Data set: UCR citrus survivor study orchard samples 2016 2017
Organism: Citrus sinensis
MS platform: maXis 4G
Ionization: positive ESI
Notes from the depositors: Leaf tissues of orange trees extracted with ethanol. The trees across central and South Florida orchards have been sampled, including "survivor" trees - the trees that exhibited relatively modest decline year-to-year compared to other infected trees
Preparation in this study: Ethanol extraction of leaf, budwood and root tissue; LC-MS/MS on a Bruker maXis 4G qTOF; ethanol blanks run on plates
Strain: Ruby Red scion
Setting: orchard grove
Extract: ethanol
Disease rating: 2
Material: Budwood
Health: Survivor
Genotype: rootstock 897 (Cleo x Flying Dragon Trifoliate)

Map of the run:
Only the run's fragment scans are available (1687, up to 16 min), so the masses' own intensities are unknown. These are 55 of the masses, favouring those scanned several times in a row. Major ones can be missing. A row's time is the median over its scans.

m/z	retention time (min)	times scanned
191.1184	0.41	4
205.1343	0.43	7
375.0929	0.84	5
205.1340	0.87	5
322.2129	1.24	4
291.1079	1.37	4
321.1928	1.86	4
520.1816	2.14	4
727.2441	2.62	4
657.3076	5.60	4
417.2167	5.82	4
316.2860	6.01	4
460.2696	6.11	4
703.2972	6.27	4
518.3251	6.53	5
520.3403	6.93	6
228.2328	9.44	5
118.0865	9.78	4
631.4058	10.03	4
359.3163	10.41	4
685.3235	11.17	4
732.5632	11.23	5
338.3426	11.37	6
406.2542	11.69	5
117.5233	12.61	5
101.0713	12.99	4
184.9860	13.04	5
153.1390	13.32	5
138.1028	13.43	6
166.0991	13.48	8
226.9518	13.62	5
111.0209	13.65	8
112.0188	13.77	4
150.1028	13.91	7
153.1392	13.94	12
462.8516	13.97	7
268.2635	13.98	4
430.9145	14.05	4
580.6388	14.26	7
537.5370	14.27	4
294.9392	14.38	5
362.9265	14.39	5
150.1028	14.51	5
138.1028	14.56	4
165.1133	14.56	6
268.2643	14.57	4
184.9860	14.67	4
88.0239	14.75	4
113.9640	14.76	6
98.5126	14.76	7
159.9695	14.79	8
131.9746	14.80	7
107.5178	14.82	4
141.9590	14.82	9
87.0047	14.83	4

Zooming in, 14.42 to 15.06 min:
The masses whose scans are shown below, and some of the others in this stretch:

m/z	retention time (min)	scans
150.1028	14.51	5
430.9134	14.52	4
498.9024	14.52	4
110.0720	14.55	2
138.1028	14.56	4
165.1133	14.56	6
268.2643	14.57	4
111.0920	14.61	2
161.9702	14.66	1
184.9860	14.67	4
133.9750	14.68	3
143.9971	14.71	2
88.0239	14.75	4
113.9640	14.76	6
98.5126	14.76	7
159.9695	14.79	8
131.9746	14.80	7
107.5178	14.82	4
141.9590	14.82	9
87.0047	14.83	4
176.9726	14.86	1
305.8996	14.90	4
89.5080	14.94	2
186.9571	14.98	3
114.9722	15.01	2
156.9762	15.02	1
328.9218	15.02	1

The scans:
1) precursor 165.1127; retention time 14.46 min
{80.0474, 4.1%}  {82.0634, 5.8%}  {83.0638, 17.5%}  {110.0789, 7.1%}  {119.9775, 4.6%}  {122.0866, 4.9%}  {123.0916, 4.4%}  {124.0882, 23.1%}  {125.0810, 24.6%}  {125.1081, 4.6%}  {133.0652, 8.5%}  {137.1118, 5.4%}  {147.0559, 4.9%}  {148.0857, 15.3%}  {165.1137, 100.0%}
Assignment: Neutral losses: NH3 to 148.0857. Fragments with one fitting formula: 123.0916 C7H11N2+. No confident formula. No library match.

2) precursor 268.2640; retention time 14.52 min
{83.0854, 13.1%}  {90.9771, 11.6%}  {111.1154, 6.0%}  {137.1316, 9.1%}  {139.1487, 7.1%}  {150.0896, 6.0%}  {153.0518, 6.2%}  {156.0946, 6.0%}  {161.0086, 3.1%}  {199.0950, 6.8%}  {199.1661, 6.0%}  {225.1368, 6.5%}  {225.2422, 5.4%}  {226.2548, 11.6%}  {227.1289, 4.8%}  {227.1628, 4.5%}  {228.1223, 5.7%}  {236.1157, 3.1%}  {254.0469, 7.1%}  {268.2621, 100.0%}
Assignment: Fragments with one fitting formula: 139.1487 C10H19+, 83.0854 C6H11+. No confident formula. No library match.

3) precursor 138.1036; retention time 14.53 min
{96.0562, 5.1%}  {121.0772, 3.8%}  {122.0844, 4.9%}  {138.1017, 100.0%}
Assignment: Neutral losses: NH3 to 121.0772, C3H6 to 96.0562. [M+H]+ of C7H11N3; best candidate, uncertain: Isaxonine, CC(C)Nc1ncccn1. This scan alone may not settle the call. Confidence 0.52.
Possible structures for C7H11N3 [M+H]+ (probability): Isaxonine, CC(C)Nc1ncccn1 (0.52); not listed (0.48)

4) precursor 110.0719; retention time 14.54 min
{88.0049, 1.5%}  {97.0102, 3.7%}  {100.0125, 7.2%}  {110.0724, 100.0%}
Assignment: Ion C5H8N3+, likely [M+H]+ of C5H7N3; structure open.

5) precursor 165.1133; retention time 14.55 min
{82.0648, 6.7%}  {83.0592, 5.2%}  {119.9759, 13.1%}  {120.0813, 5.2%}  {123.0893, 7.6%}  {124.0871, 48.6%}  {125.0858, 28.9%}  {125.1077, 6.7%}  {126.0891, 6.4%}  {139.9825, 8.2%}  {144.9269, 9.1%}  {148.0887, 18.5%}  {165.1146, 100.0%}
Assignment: The ion is C8H13N4+. This scan alone may not settle the call.

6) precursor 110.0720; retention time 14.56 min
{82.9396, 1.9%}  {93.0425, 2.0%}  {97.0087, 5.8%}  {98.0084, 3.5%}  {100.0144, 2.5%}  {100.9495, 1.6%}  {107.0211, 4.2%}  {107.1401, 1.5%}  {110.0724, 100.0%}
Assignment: The ion is C5H8N3+. This scan alone may not settle the call.

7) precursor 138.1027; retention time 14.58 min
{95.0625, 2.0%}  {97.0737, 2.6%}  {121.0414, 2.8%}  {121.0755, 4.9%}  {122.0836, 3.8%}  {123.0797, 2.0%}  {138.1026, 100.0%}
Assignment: The ion is C7H12N3+. Confidence 0.98.

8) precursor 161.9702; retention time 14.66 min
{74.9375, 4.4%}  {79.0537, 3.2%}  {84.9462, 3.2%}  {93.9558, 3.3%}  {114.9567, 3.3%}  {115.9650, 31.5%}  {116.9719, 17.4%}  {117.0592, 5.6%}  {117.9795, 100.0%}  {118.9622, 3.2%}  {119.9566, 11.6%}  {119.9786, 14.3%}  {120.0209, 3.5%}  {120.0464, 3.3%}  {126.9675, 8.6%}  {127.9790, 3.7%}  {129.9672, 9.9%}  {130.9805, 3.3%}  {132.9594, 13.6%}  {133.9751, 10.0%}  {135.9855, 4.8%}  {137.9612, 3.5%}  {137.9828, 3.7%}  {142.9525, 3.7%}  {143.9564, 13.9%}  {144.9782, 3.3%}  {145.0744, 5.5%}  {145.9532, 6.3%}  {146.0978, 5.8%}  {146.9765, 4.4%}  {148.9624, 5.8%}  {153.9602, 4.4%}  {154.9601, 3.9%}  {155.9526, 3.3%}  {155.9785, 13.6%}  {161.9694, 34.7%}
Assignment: Reads as inorganic or metal-containing ion. Confidence 0.65.

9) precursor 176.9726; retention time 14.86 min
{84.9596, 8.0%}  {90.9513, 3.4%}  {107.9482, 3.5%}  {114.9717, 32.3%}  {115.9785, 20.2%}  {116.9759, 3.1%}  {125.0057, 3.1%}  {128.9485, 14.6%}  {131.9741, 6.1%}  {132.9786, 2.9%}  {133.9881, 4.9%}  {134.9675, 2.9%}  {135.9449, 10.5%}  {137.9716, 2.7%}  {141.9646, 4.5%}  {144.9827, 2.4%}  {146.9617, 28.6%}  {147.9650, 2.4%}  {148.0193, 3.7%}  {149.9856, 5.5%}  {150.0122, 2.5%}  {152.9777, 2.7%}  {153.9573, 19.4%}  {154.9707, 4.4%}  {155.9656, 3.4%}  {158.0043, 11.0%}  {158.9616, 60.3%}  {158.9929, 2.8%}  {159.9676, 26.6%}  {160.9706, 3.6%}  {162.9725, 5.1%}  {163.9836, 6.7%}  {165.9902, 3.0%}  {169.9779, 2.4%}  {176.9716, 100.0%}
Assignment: Reads as inorganic or metal-containing ion. Confidence 0.65.

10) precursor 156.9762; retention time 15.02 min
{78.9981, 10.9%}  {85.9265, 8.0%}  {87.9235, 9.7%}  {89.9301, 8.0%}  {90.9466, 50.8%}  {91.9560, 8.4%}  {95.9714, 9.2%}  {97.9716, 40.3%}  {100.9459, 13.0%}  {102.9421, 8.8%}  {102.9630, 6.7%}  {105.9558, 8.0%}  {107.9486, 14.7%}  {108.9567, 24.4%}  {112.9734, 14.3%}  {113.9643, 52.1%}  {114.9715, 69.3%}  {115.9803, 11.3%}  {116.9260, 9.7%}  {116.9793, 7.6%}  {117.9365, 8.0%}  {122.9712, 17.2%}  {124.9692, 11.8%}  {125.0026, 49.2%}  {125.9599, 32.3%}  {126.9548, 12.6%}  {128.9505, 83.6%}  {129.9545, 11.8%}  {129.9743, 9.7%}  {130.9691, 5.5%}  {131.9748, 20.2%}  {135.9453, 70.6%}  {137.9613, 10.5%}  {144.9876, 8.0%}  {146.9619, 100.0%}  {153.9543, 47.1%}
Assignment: Reads as inorganic or metal-containing ion. Confidence 0.65.

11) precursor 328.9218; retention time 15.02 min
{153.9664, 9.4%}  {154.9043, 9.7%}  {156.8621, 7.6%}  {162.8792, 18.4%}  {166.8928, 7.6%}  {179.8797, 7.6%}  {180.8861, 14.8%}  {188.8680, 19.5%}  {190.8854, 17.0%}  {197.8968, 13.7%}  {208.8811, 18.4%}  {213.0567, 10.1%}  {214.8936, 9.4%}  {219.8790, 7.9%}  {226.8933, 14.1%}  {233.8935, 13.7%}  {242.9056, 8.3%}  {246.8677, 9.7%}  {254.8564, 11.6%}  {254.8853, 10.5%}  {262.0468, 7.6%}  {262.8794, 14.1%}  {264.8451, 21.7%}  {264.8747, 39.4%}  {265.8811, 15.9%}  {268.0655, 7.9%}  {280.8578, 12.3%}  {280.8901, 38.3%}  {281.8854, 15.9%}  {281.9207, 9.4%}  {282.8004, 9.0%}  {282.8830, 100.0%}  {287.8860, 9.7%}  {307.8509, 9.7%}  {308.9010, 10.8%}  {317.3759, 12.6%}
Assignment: Reads as inorganic or metal-containing ion. Confidence 0.65.

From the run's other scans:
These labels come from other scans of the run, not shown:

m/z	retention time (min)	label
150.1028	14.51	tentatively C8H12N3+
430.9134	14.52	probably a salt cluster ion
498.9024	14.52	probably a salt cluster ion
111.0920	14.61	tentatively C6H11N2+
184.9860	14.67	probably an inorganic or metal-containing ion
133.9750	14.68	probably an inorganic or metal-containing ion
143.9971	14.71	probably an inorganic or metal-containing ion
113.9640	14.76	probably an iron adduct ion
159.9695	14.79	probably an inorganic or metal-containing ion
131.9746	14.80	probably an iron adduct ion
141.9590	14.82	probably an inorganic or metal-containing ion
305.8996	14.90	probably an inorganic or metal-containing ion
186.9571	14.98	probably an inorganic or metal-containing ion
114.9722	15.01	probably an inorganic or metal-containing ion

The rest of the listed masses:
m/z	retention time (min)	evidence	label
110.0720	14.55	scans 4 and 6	probably C5H7N3 [M+H]+
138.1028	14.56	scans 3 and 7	tentatively Isaxonine, C7H11N3 [M+H]+
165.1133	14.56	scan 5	probably C8H13N4+
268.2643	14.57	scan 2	unassigned
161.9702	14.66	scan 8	probably an inorganic or metal-containing ion
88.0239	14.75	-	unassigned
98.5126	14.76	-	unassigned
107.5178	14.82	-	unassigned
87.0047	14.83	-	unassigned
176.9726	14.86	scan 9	probably an inorganic or metal-containing ion
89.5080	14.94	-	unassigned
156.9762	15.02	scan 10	probably an inorganic or metal-containing ion
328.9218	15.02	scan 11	probably an inorganic or metal-containing ion